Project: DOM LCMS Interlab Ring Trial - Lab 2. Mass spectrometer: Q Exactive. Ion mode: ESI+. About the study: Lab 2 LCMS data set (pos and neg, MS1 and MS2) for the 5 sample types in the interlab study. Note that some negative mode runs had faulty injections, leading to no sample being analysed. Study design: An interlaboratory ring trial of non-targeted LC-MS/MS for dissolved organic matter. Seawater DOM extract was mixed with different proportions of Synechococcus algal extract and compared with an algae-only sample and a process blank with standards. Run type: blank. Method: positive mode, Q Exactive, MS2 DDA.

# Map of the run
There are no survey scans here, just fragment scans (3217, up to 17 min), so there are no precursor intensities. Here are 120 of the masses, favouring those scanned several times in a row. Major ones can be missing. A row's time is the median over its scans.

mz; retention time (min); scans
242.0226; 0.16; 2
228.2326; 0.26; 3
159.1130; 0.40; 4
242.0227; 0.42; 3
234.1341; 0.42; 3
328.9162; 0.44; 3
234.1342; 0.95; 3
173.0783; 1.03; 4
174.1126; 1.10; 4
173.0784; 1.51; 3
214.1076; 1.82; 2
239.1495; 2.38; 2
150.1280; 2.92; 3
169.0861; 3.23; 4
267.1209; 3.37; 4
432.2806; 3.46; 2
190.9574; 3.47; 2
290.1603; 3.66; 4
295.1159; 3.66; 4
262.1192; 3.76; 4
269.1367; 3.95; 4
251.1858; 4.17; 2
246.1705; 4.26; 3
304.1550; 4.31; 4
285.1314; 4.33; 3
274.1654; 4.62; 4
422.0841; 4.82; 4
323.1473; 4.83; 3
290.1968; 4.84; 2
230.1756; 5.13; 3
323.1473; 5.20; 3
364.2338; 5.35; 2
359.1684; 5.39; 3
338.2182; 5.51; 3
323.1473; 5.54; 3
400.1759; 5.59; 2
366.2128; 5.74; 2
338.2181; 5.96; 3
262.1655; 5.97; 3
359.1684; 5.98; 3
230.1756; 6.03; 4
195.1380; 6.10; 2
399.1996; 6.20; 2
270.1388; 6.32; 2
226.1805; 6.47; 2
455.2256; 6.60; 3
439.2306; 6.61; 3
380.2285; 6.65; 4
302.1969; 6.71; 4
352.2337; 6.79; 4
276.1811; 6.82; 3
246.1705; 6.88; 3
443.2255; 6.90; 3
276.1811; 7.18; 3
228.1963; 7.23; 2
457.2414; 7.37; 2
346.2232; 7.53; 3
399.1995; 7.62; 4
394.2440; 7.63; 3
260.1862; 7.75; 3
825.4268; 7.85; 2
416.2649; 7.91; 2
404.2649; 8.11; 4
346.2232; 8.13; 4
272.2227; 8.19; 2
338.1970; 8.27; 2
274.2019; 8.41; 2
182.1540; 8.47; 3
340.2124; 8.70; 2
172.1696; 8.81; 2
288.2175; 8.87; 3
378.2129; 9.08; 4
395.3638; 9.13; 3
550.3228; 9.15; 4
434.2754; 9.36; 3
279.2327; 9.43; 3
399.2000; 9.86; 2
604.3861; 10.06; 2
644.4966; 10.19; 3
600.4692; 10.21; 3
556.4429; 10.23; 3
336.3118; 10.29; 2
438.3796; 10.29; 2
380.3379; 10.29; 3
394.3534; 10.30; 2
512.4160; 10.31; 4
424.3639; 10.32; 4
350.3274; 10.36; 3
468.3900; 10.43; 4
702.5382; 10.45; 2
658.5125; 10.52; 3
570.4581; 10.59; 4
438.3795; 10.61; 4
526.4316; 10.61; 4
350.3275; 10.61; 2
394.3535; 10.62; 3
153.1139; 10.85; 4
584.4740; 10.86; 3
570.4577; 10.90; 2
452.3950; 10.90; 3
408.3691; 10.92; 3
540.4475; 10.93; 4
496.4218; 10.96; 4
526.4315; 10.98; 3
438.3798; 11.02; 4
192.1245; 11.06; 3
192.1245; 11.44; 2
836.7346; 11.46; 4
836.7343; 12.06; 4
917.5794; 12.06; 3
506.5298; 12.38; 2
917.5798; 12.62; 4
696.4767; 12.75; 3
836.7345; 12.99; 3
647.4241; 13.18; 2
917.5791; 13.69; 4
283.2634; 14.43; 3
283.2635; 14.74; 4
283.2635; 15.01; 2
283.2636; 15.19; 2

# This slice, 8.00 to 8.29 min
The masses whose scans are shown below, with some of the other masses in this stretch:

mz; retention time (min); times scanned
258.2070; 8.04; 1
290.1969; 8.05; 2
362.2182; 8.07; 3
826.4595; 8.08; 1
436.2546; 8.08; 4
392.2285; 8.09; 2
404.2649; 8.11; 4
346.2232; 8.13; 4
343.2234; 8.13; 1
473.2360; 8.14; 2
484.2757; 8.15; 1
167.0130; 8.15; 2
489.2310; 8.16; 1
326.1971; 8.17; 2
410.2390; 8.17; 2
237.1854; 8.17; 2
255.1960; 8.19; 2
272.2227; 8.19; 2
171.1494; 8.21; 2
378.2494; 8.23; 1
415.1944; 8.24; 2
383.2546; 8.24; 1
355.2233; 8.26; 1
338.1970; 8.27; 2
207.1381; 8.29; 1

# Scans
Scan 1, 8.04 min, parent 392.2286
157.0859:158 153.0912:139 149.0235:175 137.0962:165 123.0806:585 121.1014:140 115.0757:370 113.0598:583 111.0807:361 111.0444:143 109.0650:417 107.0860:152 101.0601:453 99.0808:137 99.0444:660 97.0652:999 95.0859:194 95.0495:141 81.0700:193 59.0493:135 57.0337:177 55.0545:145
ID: Fragment formulas: 115.0757 C6H11O2+, 113.0598 C6H9O2+, 109.0650 C7H9O+, 101.0601 C5H9O2+, 99.0444 C5H7O2+, 97.0652 C6H9O+. Best ion formula, uncertain: C18H34NO8+. Confidence 0.64.

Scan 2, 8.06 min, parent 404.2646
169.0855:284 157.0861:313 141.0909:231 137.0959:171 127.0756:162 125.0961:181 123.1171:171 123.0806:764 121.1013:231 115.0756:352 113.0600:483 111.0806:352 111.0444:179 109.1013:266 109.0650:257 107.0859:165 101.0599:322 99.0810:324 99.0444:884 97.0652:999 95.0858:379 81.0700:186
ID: Peaks explained: 99.0444 C5H7O2+, 97.0652 C6H9O+. C20H38NO7+; most likely C20H34O7 as [M+NH4]+. No structure assigned. Confidence 0.96.

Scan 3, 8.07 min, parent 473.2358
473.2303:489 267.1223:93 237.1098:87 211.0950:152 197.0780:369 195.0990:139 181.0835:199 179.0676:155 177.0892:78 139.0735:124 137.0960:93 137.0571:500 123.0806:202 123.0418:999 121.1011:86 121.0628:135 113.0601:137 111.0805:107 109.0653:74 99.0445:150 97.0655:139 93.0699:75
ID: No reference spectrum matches. Formula candidates: C21H38NaO10+ 0.28. Fragments with one fitting formula: 113.0601 C6H9O2+, 111.0805 C7H11O+, 99.0445 C5H7O2+, 97.0655 C6H9O+, 93.0699 C7H9+.

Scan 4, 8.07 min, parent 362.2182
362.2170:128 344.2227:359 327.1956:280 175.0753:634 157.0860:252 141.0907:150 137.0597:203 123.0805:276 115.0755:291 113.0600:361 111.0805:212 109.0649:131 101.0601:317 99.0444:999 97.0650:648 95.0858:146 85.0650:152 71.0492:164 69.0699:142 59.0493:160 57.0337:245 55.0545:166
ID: Assigned product ions: 175.0753 C11H11O2+, 113.0600 C6H9O2+, 99.0444 C5H7O2+, 97.0650 C6H9O+. Best ion formula, uncertain: C17H32NO7+. Confidence 0.60.
Ranked candidates for C17H28O7 [M+NH4]+:
- 0.20 Monic acid A, CC(=CC(=O)O)CC1OCC(CC2OC2C(C)C(C)O)C(O)C1O
- 0.10 CC(=CC(=O)O)C(O)C1OCC(CC=CC(C)C(C)O)C(O)C1O
- 0.05 CC=C(C(=O)O)C1OCC(CC2OC2C(C)C(C)O)C(O)C1(C)O
- 0.65 none of these

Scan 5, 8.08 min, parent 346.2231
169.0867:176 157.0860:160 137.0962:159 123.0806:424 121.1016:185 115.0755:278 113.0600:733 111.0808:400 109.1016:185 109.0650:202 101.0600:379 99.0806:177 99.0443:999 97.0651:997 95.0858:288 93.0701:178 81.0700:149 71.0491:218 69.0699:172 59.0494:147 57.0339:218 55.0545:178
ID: Ion formula C17H32NO6+; adduct and structure open. Confidence 0.96.

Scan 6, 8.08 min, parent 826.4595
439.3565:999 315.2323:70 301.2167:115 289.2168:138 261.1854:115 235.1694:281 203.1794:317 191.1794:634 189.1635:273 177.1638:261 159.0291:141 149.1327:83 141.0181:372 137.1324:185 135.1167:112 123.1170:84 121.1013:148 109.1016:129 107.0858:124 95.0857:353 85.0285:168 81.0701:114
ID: Fragment formulas: 439.3565 C30H47O2+, 191.1794 C14H23+. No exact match. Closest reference: Zingibroside R1, CC1(C)CCC2(C(=O)O)CCC3(C)C(=CCC4C5(C)CCC(OC6OC(C(=O)O)C(O)C(O)C6OC6OC(CO)C(O)C(O)C6O)C(C)(C)C5CCC43C)C2C1 ([M+NH4]+ 812.4791), shifted by +13.9793 (+O -H2). Ion C42H68NO15+, neutral C42H64O15. Likely change: CH2 oxidized to a carbonyl. The link is tentative.

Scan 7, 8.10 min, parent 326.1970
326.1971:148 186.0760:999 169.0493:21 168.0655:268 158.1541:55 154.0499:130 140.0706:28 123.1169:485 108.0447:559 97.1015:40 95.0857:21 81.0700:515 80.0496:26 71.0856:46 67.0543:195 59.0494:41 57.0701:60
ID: Assigned product ions: 186.0760 C8H12NO4+, 123.1169 C9H15+, 108.0447 C6H6NO+, 81.0700 C6H9+. Ion formula C17H28NO5+; adduct and structure open. Confidence 0.97.

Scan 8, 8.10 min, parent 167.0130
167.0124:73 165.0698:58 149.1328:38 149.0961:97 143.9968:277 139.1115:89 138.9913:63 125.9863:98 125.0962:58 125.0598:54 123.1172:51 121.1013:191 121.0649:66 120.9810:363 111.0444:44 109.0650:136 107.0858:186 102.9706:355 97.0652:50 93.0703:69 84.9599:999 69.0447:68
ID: Reads as inorganic or metal-containing ion. Confidence 0.80.

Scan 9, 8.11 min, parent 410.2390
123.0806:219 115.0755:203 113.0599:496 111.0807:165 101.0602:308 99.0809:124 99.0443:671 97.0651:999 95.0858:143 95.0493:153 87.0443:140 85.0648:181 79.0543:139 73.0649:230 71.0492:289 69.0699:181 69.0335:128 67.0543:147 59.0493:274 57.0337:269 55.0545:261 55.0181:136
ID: Assigned ions: 99.0443 C5H7O2+, 97.0651 C6H9O+. C18H36NO9+; most likely C18H32O9 as [M+NH4]+. No structure assigned. Confidence 0.88.

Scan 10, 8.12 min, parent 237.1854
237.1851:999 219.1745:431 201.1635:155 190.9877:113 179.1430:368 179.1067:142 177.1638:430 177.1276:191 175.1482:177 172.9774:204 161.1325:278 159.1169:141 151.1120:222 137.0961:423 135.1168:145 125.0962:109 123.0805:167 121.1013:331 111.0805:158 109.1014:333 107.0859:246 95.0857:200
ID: Fragment formulas: 219.1745 C15H23O+, 179.1430 C12H19O+, 177.1638 C13H21+, 161.1325 C12H17+, 109.1014 C8H13+, 107.0859 C8H11+. Ion formula C15H25O2+; adduct and structure open. Confidence 1.00. Class: Prenol lipids.

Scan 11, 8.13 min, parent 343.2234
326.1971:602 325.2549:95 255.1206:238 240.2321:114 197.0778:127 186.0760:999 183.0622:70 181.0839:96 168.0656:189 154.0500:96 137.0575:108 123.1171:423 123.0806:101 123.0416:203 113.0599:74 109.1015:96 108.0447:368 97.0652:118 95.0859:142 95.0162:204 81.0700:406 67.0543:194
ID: Fragment formulas: 326.1971 C17H28NO5+, 186.0760 C8H12NO4+. Best ion formula, uncertain: C17H31N2O5+. Confidence 0.84.

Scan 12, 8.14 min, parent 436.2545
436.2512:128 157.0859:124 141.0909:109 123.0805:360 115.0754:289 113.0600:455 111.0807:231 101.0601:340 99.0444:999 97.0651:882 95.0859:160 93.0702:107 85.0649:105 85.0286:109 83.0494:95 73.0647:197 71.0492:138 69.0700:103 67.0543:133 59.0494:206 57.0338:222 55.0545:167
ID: C20H38NO9+; most likely C20H34O9 as [M+NH4]+. No structure assigned. Confidence 0.85.

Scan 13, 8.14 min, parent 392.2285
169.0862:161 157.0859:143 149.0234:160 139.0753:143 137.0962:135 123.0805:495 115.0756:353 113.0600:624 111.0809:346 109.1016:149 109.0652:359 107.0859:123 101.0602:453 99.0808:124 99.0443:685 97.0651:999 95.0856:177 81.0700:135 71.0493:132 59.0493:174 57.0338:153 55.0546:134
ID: Assigned product ions: 99.0443 C5H7O2+, 97.0651 C6H9O+. Best ion formula, uncertain: C18H34NO8+. Confidence 0.64.

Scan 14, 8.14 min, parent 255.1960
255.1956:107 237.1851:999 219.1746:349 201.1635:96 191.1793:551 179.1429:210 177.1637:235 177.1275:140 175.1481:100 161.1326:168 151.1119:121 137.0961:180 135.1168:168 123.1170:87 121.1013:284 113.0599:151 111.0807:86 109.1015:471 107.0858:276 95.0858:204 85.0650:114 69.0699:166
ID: Fragment formulas: 237.1851 C15H25O2+, 219.1746 C15H23O+, 191.1793 C14H23+, 177.1637 C13H21+, 109.1015 C8H13+, 107.0858 C8H11+. Ion formula C15H27O3+; adduct and structure open. Confidence 1.00.

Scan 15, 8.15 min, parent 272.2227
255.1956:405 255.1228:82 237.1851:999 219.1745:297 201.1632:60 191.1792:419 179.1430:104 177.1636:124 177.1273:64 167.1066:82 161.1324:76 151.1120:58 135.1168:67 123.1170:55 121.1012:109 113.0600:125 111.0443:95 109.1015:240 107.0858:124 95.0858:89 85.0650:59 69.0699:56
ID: Peaks explained: 237.1851 C15H25O2+, 191.1792 C14H23+. Ion formula C15H30NO3+; adduct and structure open. Confidence 1.00.

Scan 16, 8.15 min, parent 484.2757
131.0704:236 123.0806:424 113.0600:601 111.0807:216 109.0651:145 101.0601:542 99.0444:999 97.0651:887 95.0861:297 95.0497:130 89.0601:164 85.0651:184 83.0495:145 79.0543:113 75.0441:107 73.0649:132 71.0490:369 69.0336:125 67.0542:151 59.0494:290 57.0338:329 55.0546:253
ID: Peaks explained: 113.0600 C6H9O2+, 101.0601 C5H9O2+, 99.0444 C5H7O2+, 97.0651 C6H9O+. Best ion formula, uncertain: C21H42NO11+. Confidence 0.63.

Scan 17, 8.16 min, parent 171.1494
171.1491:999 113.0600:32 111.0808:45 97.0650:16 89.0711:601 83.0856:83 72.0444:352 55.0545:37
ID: Fragment formulas: 111.0808 C7H11O+, 89.0711 C3H9N2O+, 83.0856 C6H11+, 72.0444 C3H6NO+. C9H19N2O+; most likely C9H18N2O as [M+H]+. No structure assigned. Confidence 0.89.
Ranked candidates for C9H18N2O [M+H]+:
- 0.28 3-Cyclohexyl-1,1-dimethylurea, CN(C)C(=O)NC1CCCCC1
- 0.72 none of these

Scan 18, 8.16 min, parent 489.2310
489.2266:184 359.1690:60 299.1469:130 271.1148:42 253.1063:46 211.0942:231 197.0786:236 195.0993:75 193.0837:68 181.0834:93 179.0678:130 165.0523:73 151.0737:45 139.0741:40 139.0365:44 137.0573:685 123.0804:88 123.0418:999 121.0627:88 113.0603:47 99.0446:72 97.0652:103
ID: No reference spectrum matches. Formula candidates: C21H38NaO11+ 0.44. Fragments with one fitting formula: 99.0446 C5H7O2+, 97.0652 C6H9O+.

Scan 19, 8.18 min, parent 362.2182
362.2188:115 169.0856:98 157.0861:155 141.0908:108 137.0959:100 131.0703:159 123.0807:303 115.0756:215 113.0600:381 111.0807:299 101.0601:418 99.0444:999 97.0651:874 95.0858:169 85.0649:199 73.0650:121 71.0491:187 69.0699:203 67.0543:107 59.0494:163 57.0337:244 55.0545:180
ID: Peaks explained: 101.0601 C5H9O2+, 99.0444 C5H7O2+, 97.0651 C6H9O+. C17H32NO7+; most likely C17H28O7 as [M+NH4]+. No structure assigned. Confidence 0.75.

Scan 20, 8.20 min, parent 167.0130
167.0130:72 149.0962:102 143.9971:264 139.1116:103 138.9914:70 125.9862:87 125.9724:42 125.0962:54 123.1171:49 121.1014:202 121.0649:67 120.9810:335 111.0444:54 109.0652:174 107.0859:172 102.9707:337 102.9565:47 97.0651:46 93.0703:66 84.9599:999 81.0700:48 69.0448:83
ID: Reads as inorganic or metal-containing ion. Confidence 0.80.

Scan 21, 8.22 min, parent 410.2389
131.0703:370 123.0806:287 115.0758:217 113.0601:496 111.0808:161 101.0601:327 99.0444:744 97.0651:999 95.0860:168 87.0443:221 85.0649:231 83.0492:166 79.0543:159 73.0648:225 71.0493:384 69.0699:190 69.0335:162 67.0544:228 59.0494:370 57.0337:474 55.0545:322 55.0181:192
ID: Fragment formulas: 113.0601 C6H9O2+, 99.0444 C5H7O2+, 97.0651 C6H9O+. C18H36NO9+; most likely C18H32O9 as [M+NH4]+. No structure assigned. Confidence 0.88.

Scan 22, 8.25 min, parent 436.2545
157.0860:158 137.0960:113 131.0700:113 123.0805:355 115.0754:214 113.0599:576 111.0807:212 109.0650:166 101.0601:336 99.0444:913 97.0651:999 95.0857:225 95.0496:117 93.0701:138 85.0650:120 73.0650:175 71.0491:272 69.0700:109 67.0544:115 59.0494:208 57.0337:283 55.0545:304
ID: Fragment formulas: 113.0599 C6H9O2+, 99.0444 C5H7O2+, 97.0651 C6H9O+. C20H38NO9+; most likely C20H34O9 as [M+NH4]+. No structure assigned. Confidence 0.85.

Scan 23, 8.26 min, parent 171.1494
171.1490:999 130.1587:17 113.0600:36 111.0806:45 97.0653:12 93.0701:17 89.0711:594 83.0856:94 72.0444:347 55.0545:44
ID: Assigned ions: 89.0711 C3H9N2O+, 72.0444 C3H6NO+. C9H19N2O+; most likely C9H18N2O as [M+H]+. No structure assigned. Confidence 0.89.
Ranked candidates for C9H18N2O [M+H]+:
- 0.28 3-Cyclohexyl-1,1-dimethylurea, CN(C)C(=O)NC1CCCCC1
- 0.72 none of these

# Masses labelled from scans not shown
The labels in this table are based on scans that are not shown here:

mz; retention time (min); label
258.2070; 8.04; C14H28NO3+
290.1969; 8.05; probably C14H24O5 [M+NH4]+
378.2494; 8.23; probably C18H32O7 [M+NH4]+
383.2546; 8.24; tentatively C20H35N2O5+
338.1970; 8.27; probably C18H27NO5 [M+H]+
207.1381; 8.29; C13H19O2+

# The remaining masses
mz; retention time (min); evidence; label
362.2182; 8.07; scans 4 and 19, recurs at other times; probably C17H28O7 [M+NH4]+ (perhaps background, or a peak's tail)
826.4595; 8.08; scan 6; probably C42H64O15 [M+NH4]+
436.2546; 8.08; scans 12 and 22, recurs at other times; probably C20H34O9 [M+NH4]+ (perhaps background, or a peak's tail)
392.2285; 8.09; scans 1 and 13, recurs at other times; tentatively C18H34NO8+ (perhaps background, or a peak's tail)
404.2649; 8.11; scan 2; probably C20H34O7 [M+NH4]+
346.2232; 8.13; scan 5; C17H32NO6+
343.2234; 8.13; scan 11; tentatively C17H31N2O5+
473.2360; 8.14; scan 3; unlabelled
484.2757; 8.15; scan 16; tentatively C21H42NO11+
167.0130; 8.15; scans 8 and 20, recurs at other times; probably an inorganic or metal-containing ion (perhaps background, or a peak's tail)
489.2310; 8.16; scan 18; unlabelled
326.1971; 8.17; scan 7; C17H28NO5+
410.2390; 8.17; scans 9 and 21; probably C18H32O9 [M+NH4]+
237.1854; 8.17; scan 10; C15H25O2+
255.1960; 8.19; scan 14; C15H27O3+
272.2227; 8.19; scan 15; C15H30NO3+
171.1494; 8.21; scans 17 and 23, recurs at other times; probably C9H18N2O [M+H]+ (perhaps background, or a peak's tail)
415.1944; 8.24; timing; probably [M+Na]+ of the molecule that gives 410.2390 (C18H32O9)
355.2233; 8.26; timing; probably [M+NH4]+ of the molecule that gives 338.1970 (C18H27NO5)

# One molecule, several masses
- At 8.17 min, 2 masses probably come from one molecule, C18H32O9: 410.2390 [M+NH4]+ and 415.1944 [M+Na]+.
- At 8.27 min, 2 masses probably come from one molecule, C18H27NO5: 338.1970 [M+H]+ and 355.2233 [M+NH4]+.